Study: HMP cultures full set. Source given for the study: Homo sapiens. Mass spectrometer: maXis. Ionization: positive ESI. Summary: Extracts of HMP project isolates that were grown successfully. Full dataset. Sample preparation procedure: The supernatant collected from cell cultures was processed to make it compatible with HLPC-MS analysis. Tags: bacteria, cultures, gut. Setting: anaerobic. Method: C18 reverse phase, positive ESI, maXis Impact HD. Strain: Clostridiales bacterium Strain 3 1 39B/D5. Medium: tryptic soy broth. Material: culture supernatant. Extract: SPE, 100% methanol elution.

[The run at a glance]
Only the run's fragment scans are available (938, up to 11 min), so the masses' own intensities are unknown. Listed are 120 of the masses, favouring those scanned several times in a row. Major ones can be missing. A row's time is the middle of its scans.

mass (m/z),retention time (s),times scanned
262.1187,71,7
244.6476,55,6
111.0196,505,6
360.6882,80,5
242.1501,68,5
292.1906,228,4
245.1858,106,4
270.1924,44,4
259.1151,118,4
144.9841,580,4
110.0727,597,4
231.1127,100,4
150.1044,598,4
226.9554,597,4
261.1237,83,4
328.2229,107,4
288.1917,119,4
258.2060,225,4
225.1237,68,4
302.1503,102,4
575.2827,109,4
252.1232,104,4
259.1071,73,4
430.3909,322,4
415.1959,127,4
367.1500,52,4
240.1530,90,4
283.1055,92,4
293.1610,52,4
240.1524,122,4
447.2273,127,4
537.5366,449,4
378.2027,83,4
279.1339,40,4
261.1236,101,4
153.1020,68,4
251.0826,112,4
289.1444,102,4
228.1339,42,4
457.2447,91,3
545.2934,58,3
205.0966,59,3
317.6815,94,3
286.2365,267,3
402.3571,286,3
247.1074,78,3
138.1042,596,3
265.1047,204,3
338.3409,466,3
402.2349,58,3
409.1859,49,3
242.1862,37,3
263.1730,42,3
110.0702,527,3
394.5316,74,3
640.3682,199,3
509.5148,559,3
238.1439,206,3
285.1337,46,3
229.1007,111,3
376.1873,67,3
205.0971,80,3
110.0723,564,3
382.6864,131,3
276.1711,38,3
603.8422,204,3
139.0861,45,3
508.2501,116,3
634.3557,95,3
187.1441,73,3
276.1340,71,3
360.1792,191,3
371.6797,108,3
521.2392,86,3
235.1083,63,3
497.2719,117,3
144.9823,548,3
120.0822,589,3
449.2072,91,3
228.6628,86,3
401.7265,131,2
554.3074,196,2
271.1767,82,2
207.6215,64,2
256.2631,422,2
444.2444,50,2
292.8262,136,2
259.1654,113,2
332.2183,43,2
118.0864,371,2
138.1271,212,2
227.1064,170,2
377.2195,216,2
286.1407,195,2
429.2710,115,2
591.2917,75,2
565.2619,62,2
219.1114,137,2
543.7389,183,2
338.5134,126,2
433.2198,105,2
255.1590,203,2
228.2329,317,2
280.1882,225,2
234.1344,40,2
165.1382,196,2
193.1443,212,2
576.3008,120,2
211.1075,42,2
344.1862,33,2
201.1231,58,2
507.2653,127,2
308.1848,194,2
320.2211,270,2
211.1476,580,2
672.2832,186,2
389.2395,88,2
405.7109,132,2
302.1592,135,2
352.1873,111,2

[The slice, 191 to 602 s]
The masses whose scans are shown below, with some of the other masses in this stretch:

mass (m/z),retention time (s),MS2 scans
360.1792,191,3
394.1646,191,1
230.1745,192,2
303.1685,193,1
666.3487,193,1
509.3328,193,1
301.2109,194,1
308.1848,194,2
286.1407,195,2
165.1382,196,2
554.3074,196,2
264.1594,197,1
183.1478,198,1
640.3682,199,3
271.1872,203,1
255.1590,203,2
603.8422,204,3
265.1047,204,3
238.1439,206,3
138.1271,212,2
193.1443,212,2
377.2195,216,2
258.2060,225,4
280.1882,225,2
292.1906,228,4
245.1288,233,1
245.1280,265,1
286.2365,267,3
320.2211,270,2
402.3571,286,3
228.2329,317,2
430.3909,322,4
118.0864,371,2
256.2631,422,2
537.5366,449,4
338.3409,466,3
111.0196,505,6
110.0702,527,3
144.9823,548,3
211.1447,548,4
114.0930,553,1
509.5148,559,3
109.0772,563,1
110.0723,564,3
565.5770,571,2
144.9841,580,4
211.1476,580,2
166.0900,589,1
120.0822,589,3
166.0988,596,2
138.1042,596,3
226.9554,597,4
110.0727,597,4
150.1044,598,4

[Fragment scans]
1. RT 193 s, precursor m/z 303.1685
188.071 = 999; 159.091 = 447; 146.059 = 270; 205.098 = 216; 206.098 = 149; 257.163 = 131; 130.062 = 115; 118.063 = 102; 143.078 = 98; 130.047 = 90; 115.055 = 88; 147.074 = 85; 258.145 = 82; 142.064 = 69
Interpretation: The ion is C17H23N2O3+. This scan alone may not settle the call.

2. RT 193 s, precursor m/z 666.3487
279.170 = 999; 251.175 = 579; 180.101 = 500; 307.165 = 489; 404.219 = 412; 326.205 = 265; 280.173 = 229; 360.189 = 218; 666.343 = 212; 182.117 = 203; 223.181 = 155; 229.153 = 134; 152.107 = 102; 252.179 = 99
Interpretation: Tentative composition C35H48N5O8+. Estimated probability 0.61.
Fragment ions: 152.107 C9H14NO+; 180.101 C10H14NO2+; 182.117 C10H16NO2+; 223.181 C13H23N2O+; 229.153 C11H21N2O3+; 251.175 C14H23N2O2+; 279.170 C15H23N2O3+; 307.165 C16H23N2O4+; 326.205 C16H28N3O4+; 404.219 C26H30NO3+; 666.343 precursor

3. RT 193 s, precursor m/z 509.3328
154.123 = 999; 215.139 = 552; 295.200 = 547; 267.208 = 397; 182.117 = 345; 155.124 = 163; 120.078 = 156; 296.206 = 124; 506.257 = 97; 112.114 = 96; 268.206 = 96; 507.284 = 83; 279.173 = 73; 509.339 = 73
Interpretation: Fragments with one fitting formula: 154.123 C9H16NO+.

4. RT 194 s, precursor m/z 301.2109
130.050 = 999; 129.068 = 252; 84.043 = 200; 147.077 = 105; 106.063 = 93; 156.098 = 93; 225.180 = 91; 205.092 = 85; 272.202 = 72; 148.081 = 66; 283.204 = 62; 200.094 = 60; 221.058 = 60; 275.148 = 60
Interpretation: Tentatively Gln-C10:0, CCCCCCCCCC(=O)NC(CCC(N)=O)C(=O)O or a related isomer (C15H28N2O4, [M+H]+). Estimated probability 0.58. Class: Carboxylic acids and derivatives.
Candidates for C15H28N2O4 [M+H]+, with the chance of each: 0.31 Gln-C10:0, CCCCCCCCCC(=O)NC(CCC(N)=O)C(=O)O; 0.69 other
Fragment ions: 130.050 C5H8NO3+; 147.077 C5H11N2O3+

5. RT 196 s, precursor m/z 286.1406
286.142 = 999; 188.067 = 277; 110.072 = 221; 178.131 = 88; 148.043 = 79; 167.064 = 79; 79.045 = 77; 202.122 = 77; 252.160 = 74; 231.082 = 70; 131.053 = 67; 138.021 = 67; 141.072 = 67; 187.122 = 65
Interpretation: The ion is C15H21NNaO3+. Another ion of the same compound would help confirm this.

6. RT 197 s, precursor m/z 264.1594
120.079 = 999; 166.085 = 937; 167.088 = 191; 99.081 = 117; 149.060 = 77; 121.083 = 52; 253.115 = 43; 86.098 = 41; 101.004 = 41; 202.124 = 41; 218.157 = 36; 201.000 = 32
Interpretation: C15H22NO3+; most likely C15H21NO3 as [M+H]+. No structure assigned. This scan alone may not settle the call. Estimated probability 0.92.
Candidates for C15H21NO3 [M+H]+, with the chance of each: 0.25 Phe-C6:0, CCCCCC(=O)NC(Cc1ccccc1)C(=O)O; 0.06 2-(4-methylpentanoylamino)-3-phenylpropanoic acid, CC(C)CCC(=O)NC(Cc1ccccc1)C(=O)O; 0.69 other
Fragment ions: 99.081 C6H11O+; 120.079 C8H10N+; 149.060 C9H9O2+; 166.085 C9H12NO2+ (C6H10O lost)

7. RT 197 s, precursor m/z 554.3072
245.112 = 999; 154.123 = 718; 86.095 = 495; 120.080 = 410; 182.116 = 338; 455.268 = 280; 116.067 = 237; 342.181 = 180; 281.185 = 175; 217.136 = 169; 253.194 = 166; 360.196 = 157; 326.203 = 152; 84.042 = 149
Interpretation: Fragments with one fitting formula: 154.123 C9H16NO+, 120.080 C8H10N+, 86.095 C5H12N+.

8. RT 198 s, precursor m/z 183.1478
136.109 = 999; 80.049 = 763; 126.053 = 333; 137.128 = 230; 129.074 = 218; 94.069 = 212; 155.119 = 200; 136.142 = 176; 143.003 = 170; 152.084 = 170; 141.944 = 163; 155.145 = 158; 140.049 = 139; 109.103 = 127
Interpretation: Tentative composition C10H19N2O+. Possibly formed in the source.

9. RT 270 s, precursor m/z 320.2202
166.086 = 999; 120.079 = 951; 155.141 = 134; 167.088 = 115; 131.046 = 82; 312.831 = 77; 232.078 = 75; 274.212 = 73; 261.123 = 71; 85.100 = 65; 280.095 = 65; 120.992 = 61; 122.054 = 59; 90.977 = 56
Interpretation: The ion is C19H30NO3+. This scan alone may not settle the call.

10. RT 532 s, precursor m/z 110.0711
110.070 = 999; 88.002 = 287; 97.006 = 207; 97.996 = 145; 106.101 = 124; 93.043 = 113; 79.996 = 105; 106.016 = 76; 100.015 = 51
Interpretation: Tentative composition C5H8N3+.

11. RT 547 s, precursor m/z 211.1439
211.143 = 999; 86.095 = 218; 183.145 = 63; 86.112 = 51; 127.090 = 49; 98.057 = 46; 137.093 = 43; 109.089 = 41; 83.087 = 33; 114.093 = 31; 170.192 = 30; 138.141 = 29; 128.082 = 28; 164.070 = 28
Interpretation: C11H19N2O2+; most likely C11H18N2O2 as [M+H]+. No structure assigned.

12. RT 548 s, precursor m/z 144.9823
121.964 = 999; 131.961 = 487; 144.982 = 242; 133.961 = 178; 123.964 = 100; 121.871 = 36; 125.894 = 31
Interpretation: Reads as inorganic or metal-containing ion. Estimated probability 0.80.

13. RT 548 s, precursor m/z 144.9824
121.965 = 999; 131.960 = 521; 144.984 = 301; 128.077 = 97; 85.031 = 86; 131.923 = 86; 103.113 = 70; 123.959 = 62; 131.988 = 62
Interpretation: Reads as inorganic or metal-containing ion. Estimated probability 0.80.

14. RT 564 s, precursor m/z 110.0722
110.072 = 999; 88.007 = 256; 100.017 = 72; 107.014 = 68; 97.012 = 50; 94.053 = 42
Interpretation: The ion is C5H8N3+. This scan alone may not settle the call.

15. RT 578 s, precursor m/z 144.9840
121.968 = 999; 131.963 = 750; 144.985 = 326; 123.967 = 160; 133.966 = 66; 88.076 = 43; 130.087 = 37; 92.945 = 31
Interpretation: Tentative composition C5H2N2NaS+. This scan alone may not settle the call. Much of the strong signal is not assigned to this ion.

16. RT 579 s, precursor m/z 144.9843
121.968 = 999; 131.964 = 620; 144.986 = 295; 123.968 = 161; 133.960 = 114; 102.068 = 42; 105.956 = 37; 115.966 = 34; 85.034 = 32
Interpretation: Tentative composition C5H2N2NaS+. This scan alone may not settle the call. Much of the strong signal is not assigned to this ion.

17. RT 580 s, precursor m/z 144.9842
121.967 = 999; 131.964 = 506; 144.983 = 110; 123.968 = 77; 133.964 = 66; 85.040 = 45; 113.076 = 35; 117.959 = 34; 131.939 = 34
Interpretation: Tentative composition C5H2N2NaS+. This scan alone may not settle the call. Much of the strong signal is not assigned to this ion.

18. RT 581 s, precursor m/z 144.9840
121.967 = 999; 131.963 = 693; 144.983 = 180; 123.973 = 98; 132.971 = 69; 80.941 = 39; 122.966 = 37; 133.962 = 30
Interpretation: Tentative composition C5H2N2NaS+. This scan alone may not settle the call. Much of the strong signal is not assigned to this ion.

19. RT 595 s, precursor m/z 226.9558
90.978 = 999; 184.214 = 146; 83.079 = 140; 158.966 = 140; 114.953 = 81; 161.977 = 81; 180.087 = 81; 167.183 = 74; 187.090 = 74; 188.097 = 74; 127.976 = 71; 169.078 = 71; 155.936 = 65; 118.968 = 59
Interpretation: Reads as inorganic or metal-containing ion. This scan alone may not settle the call. Estimated probability 0.78.

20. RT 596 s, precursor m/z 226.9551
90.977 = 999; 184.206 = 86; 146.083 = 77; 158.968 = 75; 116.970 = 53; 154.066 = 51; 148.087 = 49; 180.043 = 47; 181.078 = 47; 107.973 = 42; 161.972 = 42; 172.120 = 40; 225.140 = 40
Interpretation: Reads as inorganic or metal-containing ion. This scan alone may not settle the call. Estimated probability 0.73.

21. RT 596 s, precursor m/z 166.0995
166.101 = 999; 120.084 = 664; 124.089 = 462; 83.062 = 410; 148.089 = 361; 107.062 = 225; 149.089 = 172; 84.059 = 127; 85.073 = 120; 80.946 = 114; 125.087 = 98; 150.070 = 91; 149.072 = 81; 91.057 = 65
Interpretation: Precursor loses NH3 to 149.072, H2O to 148.089, C2H2O to 124.089.

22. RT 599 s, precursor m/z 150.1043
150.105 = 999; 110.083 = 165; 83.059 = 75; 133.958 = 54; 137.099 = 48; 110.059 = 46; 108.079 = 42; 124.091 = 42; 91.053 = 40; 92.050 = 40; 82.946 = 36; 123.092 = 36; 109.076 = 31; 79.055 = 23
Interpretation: Fragments with one fitting formula: 123.092 C7H11N2+, 109.076 C6H9N2+, 92.050 C6H6N+, 91.053 C7H7+.

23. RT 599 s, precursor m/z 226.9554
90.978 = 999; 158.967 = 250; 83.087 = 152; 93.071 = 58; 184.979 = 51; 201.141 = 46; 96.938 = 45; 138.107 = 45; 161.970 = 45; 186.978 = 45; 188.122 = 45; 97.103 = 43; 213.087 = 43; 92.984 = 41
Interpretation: Reads as inorganic or metal-containing ion. This scan alone may not settle the call. Estimated probability 0.67.

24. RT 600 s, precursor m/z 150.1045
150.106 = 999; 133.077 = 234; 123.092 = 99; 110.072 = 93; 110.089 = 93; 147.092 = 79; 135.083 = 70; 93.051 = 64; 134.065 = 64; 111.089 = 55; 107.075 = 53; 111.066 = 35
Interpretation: Precursor loses NH3 to 133.077, HCN to 123.092. Fragments with one fitting formula: 123.092 C7H11N2+.

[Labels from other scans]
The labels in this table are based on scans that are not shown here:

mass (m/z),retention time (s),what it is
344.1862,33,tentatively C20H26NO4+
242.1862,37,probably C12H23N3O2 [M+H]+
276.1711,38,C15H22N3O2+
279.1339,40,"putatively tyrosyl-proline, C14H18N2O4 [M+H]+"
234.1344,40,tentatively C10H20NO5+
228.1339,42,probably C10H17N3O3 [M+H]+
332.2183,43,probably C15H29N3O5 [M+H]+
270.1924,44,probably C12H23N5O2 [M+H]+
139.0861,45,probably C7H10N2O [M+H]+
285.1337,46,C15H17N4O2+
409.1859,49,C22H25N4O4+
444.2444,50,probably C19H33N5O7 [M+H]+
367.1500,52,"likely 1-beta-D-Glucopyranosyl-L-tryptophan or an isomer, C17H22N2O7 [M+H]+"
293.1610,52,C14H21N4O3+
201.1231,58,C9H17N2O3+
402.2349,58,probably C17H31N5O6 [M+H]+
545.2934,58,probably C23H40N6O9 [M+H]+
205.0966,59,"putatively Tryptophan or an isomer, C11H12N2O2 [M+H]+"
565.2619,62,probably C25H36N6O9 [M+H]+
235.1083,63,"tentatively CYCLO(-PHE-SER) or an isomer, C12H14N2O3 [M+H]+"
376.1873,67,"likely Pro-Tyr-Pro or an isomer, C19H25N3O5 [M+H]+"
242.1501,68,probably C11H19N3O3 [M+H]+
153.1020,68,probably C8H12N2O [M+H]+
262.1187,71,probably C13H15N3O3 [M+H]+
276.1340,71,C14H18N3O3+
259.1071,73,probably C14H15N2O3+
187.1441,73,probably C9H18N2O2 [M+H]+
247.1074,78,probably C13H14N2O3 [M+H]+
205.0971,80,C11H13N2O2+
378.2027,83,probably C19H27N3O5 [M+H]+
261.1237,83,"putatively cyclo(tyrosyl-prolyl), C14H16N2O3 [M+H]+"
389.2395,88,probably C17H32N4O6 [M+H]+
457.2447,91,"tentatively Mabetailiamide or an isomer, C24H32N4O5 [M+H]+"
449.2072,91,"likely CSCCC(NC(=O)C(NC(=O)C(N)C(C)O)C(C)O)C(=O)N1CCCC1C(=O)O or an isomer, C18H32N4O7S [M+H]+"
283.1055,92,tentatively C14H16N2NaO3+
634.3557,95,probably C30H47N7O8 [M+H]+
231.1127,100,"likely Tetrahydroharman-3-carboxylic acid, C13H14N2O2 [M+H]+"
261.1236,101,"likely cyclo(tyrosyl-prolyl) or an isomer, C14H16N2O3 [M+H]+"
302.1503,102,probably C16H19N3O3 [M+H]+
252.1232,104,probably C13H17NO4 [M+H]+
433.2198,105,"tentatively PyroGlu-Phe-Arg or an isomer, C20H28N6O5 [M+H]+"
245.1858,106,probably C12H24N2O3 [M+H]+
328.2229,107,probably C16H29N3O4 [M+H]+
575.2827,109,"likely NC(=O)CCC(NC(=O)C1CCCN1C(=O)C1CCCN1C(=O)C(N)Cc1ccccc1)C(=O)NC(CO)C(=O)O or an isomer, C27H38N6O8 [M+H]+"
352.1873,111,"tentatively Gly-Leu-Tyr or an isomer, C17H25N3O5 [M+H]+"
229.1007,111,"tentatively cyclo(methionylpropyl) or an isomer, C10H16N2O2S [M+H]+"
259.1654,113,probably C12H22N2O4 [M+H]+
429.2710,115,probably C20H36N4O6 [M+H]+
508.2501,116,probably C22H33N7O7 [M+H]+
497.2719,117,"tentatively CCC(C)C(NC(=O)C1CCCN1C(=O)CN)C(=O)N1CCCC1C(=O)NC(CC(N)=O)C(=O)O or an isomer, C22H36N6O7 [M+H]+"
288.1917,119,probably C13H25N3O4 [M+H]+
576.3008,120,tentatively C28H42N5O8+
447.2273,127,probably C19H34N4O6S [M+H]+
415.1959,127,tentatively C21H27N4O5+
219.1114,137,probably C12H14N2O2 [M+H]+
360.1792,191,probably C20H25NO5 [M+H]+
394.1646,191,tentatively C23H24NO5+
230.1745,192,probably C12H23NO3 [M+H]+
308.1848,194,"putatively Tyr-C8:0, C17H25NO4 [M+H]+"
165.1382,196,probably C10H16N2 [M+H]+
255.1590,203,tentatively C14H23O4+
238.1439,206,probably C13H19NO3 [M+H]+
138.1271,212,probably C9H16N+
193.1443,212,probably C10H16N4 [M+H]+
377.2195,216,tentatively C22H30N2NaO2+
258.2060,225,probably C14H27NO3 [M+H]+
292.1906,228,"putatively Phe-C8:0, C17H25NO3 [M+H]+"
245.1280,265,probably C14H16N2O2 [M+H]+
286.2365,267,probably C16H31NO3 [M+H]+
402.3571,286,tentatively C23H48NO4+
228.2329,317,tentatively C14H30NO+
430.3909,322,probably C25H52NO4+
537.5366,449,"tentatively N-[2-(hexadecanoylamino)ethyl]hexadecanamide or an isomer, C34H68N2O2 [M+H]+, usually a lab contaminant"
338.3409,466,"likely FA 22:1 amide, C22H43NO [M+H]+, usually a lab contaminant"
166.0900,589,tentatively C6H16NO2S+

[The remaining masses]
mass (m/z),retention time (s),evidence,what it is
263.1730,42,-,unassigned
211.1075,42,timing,probably [M+H-NH3]+ of the molecule that gives 228.1339 (C10H17N3O3)
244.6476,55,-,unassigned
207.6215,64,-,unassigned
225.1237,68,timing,probably [M+H-NH3]+ of the molecule that gives 242.1501 (C11H19N3O3)
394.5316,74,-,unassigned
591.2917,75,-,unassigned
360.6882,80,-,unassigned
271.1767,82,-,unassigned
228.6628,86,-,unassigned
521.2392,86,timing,probably [2M+H]+ of the molecule that gives 261.1237 (putatively cyclo(tyrosyl-prolyl))
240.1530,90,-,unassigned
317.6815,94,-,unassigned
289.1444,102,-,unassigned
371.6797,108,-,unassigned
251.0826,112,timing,probably [M+Na]+ of the molecule that gives 229.1007 (tentatively cyclo(methionylpropyl) or an isomer)
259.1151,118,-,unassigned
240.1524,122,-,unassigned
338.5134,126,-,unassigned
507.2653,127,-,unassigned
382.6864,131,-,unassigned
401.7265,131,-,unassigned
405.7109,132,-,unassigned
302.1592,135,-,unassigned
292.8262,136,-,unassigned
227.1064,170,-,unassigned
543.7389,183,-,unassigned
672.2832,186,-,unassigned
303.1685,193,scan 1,probably C17H23N2O3+
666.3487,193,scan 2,tentatively C35H48N5O8+
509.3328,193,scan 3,unassigned
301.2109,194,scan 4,"tentatively Gln-C10:0 or an isomer, C15H28N2O4 [M+H]+"
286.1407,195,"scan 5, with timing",probably [M+Na]+ of the molecule that gives 264.1594 (C15H21NO3)
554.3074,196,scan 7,unassigned
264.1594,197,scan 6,probably C15H21NO3 [M+H]+
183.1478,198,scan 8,tentatively C10H19N2O+
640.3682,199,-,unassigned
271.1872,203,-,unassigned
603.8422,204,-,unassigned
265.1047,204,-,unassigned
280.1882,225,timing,probably [M+Na]+ of the molecule that gives 258.2060 (C14H27NO3)
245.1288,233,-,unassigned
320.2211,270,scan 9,probably C19H30NO3+
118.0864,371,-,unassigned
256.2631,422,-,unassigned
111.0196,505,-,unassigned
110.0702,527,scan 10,tentatively C5H8N3+
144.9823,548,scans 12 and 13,probably an inorganic or metal-containing ion
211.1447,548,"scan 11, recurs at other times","probably C11H18N2O2 [M+H]+ (perhaps background, or a peak's tail)"
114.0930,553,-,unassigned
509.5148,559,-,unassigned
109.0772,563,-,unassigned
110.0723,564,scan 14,probably C5H8N3+
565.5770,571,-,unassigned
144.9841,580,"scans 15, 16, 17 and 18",tentatively C5H2N2NaS+ (the spectrum may be mixed)
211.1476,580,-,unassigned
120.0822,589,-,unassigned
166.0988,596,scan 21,unassigned
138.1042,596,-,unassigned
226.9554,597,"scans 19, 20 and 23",probably an inorganic or metal-containing ion
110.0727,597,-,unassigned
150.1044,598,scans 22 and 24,unassigned

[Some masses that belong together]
- At 42 s, 2 masses probably come from one molecule, C10H17N3O3: 228.1339 [M+H]+ and 211.1075 [M+H-NH3]+.
- At 68 s, 2 masses probably come from one molecule, C11H19N3O3: 242.1501 [M+H]+ and 225.1237 [M+H-NH3]+.
- At 83 s, 2 masses probably come from one molecule, putatively cyclo(tyrosyl-prolyl) (C14H16N2O3): 261.1237 [M+H]+ and 521.2392 [2M+H]+.
- At 111 s, 2 masses probably come from one molecule, tentatively cyclo(methionylpropyl) or an isomer (C10H16N2O2S): 229.1007 [M+H]+ and 251.0826 [M+Na]+.
- At 197 s, 2 masses probably come from one molecule, C15H21NO3: 264.1594 [M+H]+ and 286.1407 [M+Na]+.
- At 225 s, 2 masses probably come from one molecule, C14H27NO3: 258.2060 [M+H]+ and 280.1882 [M+Na]+.